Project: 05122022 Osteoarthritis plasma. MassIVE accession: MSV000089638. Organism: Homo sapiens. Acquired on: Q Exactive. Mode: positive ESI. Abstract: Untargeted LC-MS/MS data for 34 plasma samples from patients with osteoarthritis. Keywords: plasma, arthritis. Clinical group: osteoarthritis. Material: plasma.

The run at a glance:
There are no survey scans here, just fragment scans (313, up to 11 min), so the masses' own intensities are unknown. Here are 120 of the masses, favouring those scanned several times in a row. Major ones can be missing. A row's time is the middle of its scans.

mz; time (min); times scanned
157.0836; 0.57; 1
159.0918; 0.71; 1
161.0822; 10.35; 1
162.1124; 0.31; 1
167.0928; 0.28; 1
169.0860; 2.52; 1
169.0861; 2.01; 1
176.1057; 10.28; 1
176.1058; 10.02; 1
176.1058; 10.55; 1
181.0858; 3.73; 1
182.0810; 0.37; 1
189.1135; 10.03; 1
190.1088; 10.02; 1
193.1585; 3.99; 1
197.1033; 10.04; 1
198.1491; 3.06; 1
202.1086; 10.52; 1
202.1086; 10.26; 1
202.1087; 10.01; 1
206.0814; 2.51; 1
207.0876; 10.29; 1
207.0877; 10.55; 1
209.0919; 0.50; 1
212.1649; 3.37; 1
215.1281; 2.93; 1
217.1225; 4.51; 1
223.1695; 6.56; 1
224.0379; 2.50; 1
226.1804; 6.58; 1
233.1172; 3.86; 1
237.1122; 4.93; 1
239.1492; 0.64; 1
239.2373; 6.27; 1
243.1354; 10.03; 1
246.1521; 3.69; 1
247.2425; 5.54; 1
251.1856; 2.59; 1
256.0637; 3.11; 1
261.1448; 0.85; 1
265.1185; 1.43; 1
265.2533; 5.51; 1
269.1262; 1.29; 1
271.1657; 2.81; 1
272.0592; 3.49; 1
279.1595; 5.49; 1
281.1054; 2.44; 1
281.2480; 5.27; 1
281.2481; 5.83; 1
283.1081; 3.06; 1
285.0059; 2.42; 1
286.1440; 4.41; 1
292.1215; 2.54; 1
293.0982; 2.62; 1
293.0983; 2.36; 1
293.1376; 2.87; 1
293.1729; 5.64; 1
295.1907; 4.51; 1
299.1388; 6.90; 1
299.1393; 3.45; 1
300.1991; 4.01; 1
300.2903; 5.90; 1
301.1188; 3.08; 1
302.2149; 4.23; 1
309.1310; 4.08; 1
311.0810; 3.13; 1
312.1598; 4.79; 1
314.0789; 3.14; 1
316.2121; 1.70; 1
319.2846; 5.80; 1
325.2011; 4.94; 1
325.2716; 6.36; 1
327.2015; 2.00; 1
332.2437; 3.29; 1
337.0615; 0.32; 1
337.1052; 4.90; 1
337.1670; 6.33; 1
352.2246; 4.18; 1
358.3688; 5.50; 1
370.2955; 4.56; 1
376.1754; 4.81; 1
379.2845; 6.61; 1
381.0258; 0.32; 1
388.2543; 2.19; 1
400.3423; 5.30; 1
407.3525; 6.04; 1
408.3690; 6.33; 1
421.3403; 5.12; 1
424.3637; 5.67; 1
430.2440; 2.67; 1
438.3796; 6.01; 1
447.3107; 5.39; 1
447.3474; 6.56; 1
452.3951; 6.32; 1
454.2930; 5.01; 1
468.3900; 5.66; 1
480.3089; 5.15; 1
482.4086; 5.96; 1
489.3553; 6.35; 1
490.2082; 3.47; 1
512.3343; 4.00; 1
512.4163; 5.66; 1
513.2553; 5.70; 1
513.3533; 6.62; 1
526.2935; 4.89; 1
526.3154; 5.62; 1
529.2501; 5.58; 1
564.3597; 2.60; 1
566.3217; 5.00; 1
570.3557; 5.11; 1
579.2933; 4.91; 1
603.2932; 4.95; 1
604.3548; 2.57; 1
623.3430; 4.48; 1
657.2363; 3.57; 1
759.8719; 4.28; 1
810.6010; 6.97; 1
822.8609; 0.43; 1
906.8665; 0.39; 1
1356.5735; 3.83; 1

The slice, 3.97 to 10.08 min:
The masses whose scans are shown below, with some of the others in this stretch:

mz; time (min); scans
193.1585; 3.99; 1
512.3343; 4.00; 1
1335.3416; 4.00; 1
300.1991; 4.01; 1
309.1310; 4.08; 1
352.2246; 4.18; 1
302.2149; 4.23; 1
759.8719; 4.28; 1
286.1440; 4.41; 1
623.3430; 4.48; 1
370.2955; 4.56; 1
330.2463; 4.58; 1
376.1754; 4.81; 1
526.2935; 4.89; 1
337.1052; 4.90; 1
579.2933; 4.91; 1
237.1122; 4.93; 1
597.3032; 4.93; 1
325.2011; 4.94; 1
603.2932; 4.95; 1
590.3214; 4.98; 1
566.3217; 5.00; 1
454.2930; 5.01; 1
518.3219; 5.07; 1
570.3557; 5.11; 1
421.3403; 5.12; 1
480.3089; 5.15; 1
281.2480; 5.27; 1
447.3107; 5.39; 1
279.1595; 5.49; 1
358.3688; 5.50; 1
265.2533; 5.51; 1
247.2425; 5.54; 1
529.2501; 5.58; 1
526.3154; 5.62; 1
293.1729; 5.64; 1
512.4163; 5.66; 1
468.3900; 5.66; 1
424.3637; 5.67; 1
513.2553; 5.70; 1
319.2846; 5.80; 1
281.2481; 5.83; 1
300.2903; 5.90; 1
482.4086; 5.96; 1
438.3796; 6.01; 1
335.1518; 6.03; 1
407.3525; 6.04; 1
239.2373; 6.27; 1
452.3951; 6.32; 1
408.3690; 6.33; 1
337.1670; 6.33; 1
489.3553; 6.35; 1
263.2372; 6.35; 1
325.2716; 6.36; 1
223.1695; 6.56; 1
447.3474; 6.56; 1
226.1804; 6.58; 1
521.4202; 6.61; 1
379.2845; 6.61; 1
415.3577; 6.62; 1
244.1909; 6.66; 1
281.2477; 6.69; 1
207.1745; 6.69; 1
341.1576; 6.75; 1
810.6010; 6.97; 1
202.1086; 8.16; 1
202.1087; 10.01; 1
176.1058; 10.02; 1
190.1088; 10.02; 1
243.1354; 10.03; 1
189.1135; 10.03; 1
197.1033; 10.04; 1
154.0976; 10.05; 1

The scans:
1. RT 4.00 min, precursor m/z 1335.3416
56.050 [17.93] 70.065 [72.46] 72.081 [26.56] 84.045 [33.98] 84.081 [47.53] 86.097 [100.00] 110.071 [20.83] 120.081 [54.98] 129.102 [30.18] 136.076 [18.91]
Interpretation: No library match. Formula: undetermined. Fragments with one fitting formula: 136.076 C8H10NO+, 129.102 C6H13N2O+, 120.081 C8H10N+, 110.071 C5H8N3+, 86.097 C5H12N+, 84.081 C5H10N+, 84.045 C4H6NO+, 72.081 C4H10N+, 70.065 C4H8N+, 56.050 C3H6N+. Possible markers: 136.076 (tyrosine immonium), 120.081 (phenylalanine immonium), 110.071 (histidine immonium).

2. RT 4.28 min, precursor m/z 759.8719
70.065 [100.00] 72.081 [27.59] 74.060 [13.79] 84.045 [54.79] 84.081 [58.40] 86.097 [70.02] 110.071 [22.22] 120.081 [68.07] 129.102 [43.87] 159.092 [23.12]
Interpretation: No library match. Formula: undetermined. Fragments with one fitting formula: 159.092 C10H11N2+, 129.102 C6H13N2O+, 120.081 C8H10N+, 110.071 C5H8N3+, 86.097 C5H12N+, 84.081 C5H10N+, 84.045 C4H6NO+, 74.060 C3H8NO+, 72.081 C4H10N+, 70.065 C4H8N+. Possible markers: 159.092 (tryptophan immonium), 120.081 (phenylalanine immonium), 110.071 (histidine immonium).

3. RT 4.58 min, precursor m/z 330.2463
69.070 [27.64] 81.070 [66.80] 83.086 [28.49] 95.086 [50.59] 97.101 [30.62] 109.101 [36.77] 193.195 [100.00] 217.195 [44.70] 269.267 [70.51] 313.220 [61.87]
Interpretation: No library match. Formula: undetermined. Mass differences fit NH3 to 313.220. Fragments with one fitting formula: 109.101 C8H13+, 97.101 C7H13+, 95.086 C7H11+, 83.086 C6H11+, 81.070 C6H9+, 69.070 C5H9+.

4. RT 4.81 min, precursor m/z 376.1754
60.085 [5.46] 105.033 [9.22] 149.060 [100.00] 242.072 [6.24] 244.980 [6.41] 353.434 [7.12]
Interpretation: [M+NH4]+ of C20H22O6; best candidate, uncertain: Triethylene glycol dibenzoate, O=C(OCCOCCOCCOC(=O)c1ccccc1)c1ccccc1.
Possible structures for C20H22O6 [M+NH4]+ (probability):
  Triethylene glycol dibenzoate, O=C(OCCOCCOCCOC(=O)c1ccccc1)c1ccccc1: 0.66
  none of these: 0.34
Assigned peaks:
  m/z 105.033 C7H5O+
  m/z 149.060 C9H9O2+

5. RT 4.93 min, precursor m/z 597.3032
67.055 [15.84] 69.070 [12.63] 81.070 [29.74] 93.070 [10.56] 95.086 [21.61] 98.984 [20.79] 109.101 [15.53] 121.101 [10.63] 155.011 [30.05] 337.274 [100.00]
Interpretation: A weak lead: LPI 18:2, C27H49O12P, [M+H]+.
Assigned peaks:
  m/z 67.055 C5H7+
  m/z 69.070 C5H9+
  m/z 81.070 C6H9+
  m/z 93.070 C7H9+
  m/z 95.086 C7H11+
  m/z 98.984 H4O4P+
  m/z 109.101 C8H13+
  m/z 121.101 C9H13+
  m/z 155.011 C3H8O5P+
  m/z 337.274 C21H37O3+

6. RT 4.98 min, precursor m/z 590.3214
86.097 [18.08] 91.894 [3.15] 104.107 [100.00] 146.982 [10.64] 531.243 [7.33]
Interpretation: A weak lead: LPC 22:6, C30H50NO7P, [M+Na]+.
Assigned peaks:
  m/z 86.097 C5H12N+
  m/z 104.107 C5H14NO+
  m/z 146.982 C2H5NaO4P+

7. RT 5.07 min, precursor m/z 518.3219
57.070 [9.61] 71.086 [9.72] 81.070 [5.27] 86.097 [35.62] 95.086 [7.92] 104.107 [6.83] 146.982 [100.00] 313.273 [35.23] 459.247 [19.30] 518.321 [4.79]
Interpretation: Probably LPC 16:0, C24H50NO7P, as [M+Na]+.
Assigned peaks:
  m/z 57.070 C4H9+
  m/z 71.086 C5H11+
  m/z 81.070 C6H9+
  m/z 86.097 C5H12N+
  m/z 95.086 C7H11+
  m/z 104.107 C5H14NO+
  m/z 146.982 C2H5NaO4P+
  m/z 313.273 C19H37O3+
  m/z 459.247 C21H41NaO7P+ (C3H9N lost)
  m/z 518.321 precursor

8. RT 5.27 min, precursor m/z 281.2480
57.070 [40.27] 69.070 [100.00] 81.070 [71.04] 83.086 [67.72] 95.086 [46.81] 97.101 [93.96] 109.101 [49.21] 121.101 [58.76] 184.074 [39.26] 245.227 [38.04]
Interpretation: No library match. Formula: undetermined. Mass differences fit 2 H2O to 245.227. Fragments with one fitting formula: 121.101 C9H13+, 109.101 C8H13+, 97.101 C7H13+, 95.086 C7H11+, 83.086 C6H11+, 81.070 C6H9+, 69.070 C5H9+, 57.070 C4H9+.

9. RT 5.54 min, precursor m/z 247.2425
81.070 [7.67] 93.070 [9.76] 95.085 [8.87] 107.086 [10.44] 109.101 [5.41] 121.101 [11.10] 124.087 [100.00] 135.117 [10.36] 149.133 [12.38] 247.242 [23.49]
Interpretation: Composition C18H31+; not identified further. Much of the strong signal is not assigned to this ion.

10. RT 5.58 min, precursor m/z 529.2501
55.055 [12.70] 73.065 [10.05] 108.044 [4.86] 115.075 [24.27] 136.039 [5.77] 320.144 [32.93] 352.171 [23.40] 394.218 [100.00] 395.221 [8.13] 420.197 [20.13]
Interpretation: Likely formula C32H33FN2O4 ([M+H]+, ion C32H34FN2O4+).
Possible structures for C32H33FN2O4 [M+H]+ (probability):
  COC(=O)CCCCn1c(-c2ccc(F)cc2)c(-c2ccccc2)c(C(=O)Nc2ccc(O)cc2)c1C(C)C (in silico): 0.11
  COC(=O)CCCCn1c(-c2ccc(F)cc2)c(-c2ccccc2)c(C(=O)Nc2ccccc2O)c1C(C)C (in silico): 0.04
  none of these: 0.85
Assigned peaks:
  m/z 55.055 C4H7+
  m/z 73.065 C4H9O+
  m/z 108.044 C6H6NO+
  m/z 115.075 C6H11O2+
  m/z 136.039 C7H6NO2+
  m/z 420.197 C26H27FNO3+ (C6H7NO lost)

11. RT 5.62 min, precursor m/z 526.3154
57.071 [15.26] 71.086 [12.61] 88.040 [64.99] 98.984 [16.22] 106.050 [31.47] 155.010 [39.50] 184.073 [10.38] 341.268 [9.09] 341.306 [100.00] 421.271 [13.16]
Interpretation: A weak lead: LPS 18:0, C24H48NO9P, [M+H]+.
Assigned peaks:
  m/z 57.071 C4H9+
  m/z 71.086 C5H11+
  m/z 88.040 C3H6NO2+
  m/z 98.984 H4O4P+
  m/z 106.050 C3H8NO3+
  m/z 155.010 C3H8O5P+
  m/z 184.073 C5H15NO4P+
  m/z 341.306 C21H41O3+ (C3H8NO6P lost)
  m/z 421.271 C21H42O6P+ (C3H7NO3 lost)

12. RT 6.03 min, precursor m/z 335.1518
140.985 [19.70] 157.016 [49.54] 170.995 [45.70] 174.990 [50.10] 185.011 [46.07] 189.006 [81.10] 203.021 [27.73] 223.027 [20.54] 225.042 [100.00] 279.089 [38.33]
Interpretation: Probably not a sample metabolite as such: nickel adduct ion, NiC16H27N3O+.

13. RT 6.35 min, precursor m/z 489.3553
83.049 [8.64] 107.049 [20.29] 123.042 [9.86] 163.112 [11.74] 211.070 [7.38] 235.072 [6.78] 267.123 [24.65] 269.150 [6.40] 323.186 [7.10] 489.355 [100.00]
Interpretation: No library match. Formula candidates: C28H50NaO5+ 0.09. Fragments with one fitting formula: 163.112 C11H15O+, 107.049 C7H7O+, 83.049 C5H7O+.

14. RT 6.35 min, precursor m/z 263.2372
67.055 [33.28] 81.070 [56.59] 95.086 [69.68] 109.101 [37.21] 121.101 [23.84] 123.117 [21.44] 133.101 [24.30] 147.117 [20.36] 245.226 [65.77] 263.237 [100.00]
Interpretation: Composition C18H31O+; not identified further.
Assigned peaks:
  m/z 67.055 C5H7+ (C13H24O lost)
  m/z 81.070 C6H9+ (C12H22O lost)
  m/z 95.086 C7H11+ (C11H20O lost)
  m/z 109.101 C8H13+ (C10H18O lost)
  m/z 121.101 C9H13+ (C9H18O lost)
  m/z 123.117 C9H15+ (C9H16O lost)
  m/z 133.101 C10H13+ (C8H18O lost)
  m/z 147.117 C11H15+ (C7H16O lost)
  m/z 245.226 C18H29+ (H2O lost)
  m/z 263.237 precursor

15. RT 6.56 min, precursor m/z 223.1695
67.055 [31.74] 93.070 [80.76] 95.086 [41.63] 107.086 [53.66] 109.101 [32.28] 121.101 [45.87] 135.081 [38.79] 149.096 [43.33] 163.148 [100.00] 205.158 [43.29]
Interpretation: Composition C14H23O2+; not identified further.
Assigned peaks:
  m/z 67.055 C5H7+ (C9H16O2 lost)
  m/z 93.070 C7H9+ (C7H14O2 lost)
  m/z 95.086 C7H11+ (C7H12O2 lost)
  m/z 107.086 C8H11+ (C6H12O2 lost)
  m/z 109.101 C8H13+ (C6H10O2 lost)
  m/z 121.101 C9H13+ (C5H10O2 lost)
  m/z 135.081 C9H11O+ (C5H12O lost)
  m/z 149.096 C10H13O+ (C4H10O lost)
  m/z 163.148 C12H19+ (C2H4O2 lost)
  m/z 205.158 C14H21O+ (H2O lost)

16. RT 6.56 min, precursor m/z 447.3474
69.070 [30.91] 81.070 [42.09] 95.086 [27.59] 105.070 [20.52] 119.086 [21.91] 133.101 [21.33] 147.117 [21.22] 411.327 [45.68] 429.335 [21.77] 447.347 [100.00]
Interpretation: Composition C28H47O4+; not identified further.
Assigned peaks:
  m/z 69.070 C5H9+
  m/z 81.070 C6H9+
  m/z 95.086 C7H11+
  m/z 105.070 C8H9+
  m/z 119.086 C9H11+
  m/z 133.101 C10H13+
  m/z 147.117 C11H15+
  m/z 411.327 C28H43O2+ (2 H2O lost)
  m/z 429.335 C28H45O3+ (H2O lost)
  m/z 447.347 precursor

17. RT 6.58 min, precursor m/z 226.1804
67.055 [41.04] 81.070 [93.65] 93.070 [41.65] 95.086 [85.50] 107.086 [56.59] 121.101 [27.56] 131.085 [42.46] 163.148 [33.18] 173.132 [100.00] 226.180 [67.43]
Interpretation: Composition C13H24NO2+; not identified further.
Assigned peaks:
  m/z 67.055 C5H7+ (C8H17NO2 lost)
  m/z 81.070 C6H9+ (C7H15NO2 lost)
  m/z 93.070 C7H9+ (C6H15NO2 lost)
  m/z 95.086 C7H11+ (C6H13NO2 lost)
  m/z 107.086 C8H11+ (C5H13NO2 lost)
  m/z 121.101 C9H13+ (C4H11NO2 lost)
  m/z 131.085 C10H11+
  m/z 163.148 C12H19+ (CH5NO2 lost)
  m/z 173.132 C13H17+ (2 H2O + NH3 lost)
  m/z 226.180 precursor

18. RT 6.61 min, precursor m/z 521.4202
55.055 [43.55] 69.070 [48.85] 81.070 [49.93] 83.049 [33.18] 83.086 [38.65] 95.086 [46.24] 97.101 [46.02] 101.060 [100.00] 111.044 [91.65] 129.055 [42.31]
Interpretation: Level 4: C32H57O5+.
Assigned peaks:
  m/z 55.055 C4H7+
  m/z 69.070 C5H9+
  m/z 81.070 C6H9+
  m/z 83.049 C5H7O+
  m/z 83.086 C6H11+
  m/z 95.086 C7H11+
  m/z 97.101 C7H13+
  m/z 101.060 C5H9O2+
  m/z 111.044 C6H7O2+
  m/z 129.055 C6H9O3+

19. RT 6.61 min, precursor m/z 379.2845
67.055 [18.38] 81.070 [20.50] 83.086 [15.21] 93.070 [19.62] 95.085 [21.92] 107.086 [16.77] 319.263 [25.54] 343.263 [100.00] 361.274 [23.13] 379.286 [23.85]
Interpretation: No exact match. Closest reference: FA 18:2;O3 ([M+H-H2O]+ 311.2217), shifted by +68.0626 (+C5H8). That gives C23H39O4+. The scaffold is a hypothesis.
Assigned peaks:
  m/z 67.055 C5H7+
  m/z 81.070 C6H9+
  m/z 83.086 C6H11+
  m/z 93.070 C7H9+
  m/z 95.085 C7H11+
  m/z 107.086 C8H11+
  m/z 343.263 C23H35O2+ (2 H2O lost)
  m/z 361.274 C23H37O3+ (H2O lost)
  m/z 379.286 precursor

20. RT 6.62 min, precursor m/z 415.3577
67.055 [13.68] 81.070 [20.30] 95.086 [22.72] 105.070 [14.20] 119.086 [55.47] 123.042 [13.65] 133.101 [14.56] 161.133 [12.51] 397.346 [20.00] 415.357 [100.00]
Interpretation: Composition C28H47O2+; not identified further. Class: Steroids and steroid derivatives.
Assigned peaks:
  m/z 67.055 C5H7+
  m/z 81.070 C6H9+
  m/z 95.086 C7H11+
  m/z 105.070 C8H9+
  m/z 119.086 C9H11+
  m/z 133.101 C10H13+
  m/z 161.133 C12H17+
  m/z 397.346 C28H45O+ (H2O lost)
  m/z 415.357 precursor

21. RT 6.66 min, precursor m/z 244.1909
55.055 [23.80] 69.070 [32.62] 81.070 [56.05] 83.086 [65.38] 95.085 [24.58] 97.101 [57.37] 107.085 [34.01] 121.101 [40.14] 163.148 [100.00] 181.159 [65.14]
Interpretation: Composition C13H26NO3+; not identified further.
Assigned peaks:
  m/z 55.055 C4H7+ (C9H19NO3 lost)
  m/z 69.070 C5H9+ (C8H17NO3 lost)
  m/z 81.070 C6H9+ (C7H17NO3 lost)
  m/z 83.086 C6H11+ (C7H15NO3 lost)
  m/z 95.085 C7H11+ (C6H15NO3 lost)
  m/z 97.101 C7H13+ (C6H13NO3 lost)
  m/z 107.085 C8H11+
  m/z 121.101 C9H13+
  m/z 163.148 C12H19+
  m/z 181.159 C12H21O+ (CH5NO2 lost)

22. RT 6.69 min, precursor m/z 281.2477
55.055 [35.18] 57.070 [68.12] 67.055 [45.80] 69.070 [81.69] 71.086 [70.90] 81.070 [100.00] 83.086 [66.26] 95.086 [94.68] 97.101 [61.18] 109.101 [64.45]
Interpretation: Composition C18H33O2+; not identified further.
Assigned peaks:
  m/z 55.055 C4H7+
  m/z 57.070 C4H9+
  m/z 67.055 C5H7+
  m/z 69.070 C5H9+
  m/z 71.086 C5H11+
  m/z 81.070 C6H9+
  m/z 83.086 C6H11+ (C12H22O2 lost)
  m/z 95.086 C7H11+ (C11H22O2 lost)
  m/z 97.101 C7H13+ (C11H20O2 lost)
  m/z 109.101 C8H13+ (C10H20O2 lost)

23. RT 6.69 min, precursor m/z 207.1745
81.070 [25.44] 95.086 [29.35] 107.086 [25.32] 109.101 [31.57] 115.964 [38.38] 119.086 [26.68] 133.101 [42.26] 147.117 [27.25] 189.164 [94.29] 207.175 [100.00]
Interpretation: Composition C14H23O+; not identified further.
Assigned peaks:
  m/z 81.070 C6H9+ (C8H14O lost)
  m/z 95.086 C7H11+ (C7H12O lost)
  m/z 107.086 C8H11+ (C6H12O lost)
  m/z 109.101 C8H13+ (C6H10O lost)
  m/z 119.086 C9H11+ (C5H12O lost)
  m/z 133.101 C10H13+ (C4H10O lost)
  m/z 147.117 C11H15+ (C3H8O lost)
  m/z 189.164 C14H21+ (H2O lost)
  m/z 207.175 precursor

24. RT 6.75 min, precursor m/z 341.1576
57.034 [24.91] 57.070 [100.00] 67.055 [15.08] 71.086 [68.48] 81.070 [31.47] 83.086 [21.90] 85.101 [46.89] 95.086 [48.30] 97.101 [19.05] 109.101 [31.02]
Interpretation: Ion formula probably C15H26NaO7+. The call may need more than this one scan.
Assigned peaks:
  m/z 57.034 C3H5O+
  m/z 57.070 C4H9+
  m/z 67.055 C5H7+
  m/z 71.086 C5H11+
  m/z 81.070 C6H9+
  m/z 83.086 C6H11+
  m/z 85.101 C6H13+
  m/z 95.086 C7H11+
  m/z 97.101 C7H13+
  m/z 109.101 C8H13+

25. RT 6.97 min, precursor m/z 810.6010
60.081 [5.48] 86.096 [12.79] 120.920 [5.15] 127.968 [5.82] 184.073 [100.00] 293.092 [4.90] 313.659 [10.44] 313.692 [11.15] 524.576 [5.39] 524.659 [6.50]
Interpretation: Lipid: PC 38:4 (C46H84NO8P, [M+H]+).
Assigned peaks:
  m/z 60.081 C3H10N+
  m/z 86.096 C5H12N+
  m/z 184.073 C5H15NO4P+
  m/z 524.576 C35H74NO+

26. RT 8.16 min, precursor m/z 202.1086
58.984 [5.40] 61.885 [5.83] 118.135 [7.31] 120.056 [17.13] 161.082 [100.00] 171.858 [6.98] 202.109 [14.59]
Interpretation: Ion formula probably C10H12N5+.
Assigned peaks:
  m/z 120.056 C6H6N3+ (C4H6N2 lost)
  m/z 161.082 C8H9N4+ (C2H3N lost)
  m/z 202.109 precursor

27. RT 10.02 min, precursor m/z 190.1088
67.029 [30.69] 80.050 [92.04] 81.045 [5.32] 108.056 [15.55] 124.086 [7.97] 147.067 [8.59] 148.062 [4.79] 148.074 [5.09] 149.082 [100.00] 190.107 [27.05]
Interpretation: Composition C9H12N5+; not identified further.
Assigned peaks:
  m/z 67.029 C3H3N2+ (C6H9N3 lost)
  m/z 80.050 C5H6N+ (C4H6N4 lost)
  m/z 81.045 C4H5N2+ (C5H7N3 lost)
  m/z 108.056 C5H6N3+ (C4H6N2 lost)
  m/z 147.067 C7H7N4+ (C2H5N lost)
  m/z 148.062 C6H6N5+ (C3H6 lost)
  m/z 149.082 C7H9N4+ (C2H3N lost)
  m/z 190.107 precursor

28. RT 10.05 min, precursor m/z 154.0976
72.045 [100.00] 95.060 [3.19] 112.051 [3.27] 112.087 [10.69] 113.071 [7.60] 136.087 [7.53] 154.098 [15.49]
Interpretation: Composition C7H12N3O+; not identified further.
Assigned peaks:
  m/z 72.045 C3H6NO+ (C4H6N2 lost)
  m/z 112.087 C5H10N3+ (C2H2O lost)
  m/z 113.071 C5H9N2O+ (C2H3N lost)
  m/z 136.087 C7H10N3+ (H2O lost)
  m/z 154.098 precursor

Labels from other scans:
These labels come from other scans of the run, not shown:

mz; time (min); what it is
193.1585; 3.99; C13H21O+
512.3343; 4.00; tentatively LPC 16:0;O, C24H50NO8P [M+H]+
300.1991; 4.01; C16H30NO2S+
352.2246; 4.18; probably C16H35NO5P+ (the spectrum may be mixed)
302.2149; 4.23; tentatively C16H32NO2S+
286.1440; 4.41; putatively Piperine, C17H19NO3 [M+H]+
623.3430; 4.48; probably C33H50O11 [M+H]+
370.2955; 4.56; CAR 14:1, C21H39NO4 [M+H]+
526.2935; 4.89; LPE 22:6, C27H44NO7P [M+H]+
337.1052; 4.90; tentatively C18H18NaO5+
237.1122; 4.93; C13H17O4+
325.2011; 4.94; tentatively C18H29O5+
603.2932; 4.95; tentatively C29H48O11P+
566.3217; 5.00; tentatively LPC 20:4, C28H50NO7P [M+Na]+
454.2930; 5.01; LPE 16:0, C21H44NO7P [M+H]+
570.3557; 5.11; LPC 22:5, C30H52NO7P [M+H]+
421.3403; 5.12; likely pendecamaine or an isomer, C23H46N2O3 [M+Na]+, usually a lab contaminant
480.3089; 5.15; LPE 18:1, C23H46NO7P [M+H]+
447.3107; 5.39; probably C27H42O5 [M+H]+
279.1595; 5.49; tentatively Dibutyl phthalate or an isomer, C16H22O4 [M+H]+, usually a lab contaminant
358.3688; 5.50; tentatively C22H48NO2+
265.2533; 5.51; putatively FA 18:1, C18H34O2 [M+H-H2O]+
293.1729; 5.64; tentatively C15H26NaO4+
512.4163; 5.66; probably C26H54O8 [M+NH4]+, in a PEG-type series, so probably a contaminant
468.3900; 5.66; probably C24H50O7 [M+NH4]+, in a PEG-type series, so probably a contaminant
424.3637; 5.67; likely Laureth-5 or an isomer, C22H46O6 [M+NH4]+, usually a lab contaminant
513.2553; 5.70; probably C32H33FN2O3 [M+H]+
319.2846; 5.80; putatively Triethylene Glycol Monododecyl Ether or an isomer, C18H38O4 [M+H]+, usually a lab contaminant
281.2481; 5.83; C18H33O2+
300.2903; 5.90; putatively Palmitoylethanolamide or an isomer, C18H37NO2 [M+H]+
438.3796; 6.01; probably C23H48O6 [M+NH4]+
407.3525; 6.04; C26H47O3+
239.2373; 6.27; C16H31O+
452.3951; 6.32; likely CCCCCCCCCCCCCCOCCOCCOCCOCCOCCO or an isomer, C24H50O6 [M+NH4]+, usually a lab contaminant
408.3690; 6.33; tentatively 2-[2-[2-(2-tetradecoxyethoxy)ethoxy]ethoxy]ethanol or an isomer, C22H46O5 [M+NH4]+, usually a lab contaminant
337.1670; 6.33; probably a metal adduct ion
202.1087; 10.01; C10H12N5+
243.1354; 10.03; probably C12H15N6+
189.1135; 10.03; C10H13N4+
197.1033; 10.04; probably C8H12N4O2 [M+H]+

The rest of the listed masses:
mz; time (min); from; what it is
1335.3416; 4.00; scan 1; unassigned
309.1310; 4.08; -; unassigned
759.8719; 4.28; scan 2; unassigned
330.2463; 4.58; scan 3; unassigned
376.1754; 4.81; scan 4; tentatively Triethylene glycol dibenzoate, C20H22O6 [M+NH4]+, usually a lab contaminant
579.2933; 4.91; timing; probably [M+H-H2O]+ of the molecule that gives 597.3032 (tentatively LPI 18:2)
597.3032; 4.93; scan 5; tentatively LPI 18:2, C27H49O12P [M+H]+
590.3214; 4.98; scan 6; tentatively LPC 22:6, C30H50NO7P [M+Na]+
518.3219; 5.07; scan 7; likely LPC 16:0, C24H50NO7P [M+Na]+
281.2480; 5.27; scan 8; unassigned
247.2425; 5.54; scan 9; probably C18H31+ (the spectrum may be mixed)
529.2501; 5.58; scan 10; probably C32H33FN2O4 [M+H]+
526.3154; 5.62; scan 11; tentatively LPS 18:0, C24H48NO9P [M+H]+
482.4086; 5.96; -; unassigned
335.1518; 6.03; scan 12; probably a nickel adduct ion
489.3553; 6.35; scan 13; unassigned
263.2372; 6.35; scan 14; C18H31O+
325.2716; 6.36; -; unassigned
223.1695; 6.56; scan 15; C14H23O2+
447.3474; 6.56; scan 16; C28H47O4+
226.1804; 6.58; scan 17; C13H24NO2+
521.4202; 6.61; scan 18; C32H57O5+
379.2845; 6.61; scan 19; C23H39O4+
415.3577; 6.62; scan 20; C28H47O2+
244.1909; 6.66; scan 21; C13H26NO3+
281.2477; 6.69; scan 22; C18H33O2+
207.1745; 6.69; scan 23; C14H23O+
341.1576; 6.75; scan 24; tentatively C15H26NaO7+
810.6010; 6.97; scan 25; PC 38:4, C46H84NO8P [M+H]+
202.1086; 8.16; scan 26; tentatively C10H12N5+
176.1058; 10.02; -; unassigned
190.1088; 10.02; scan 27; C9H12N5+
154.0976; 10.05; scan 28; C7H12N3O+

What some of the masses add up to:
- At 4.93 min, 2 masses probably come from one molecule, tentatively LPI 18:2 (C27H49O12P): 597.3032 [M+H]+ and 579.2933 [M+H-H2O]+.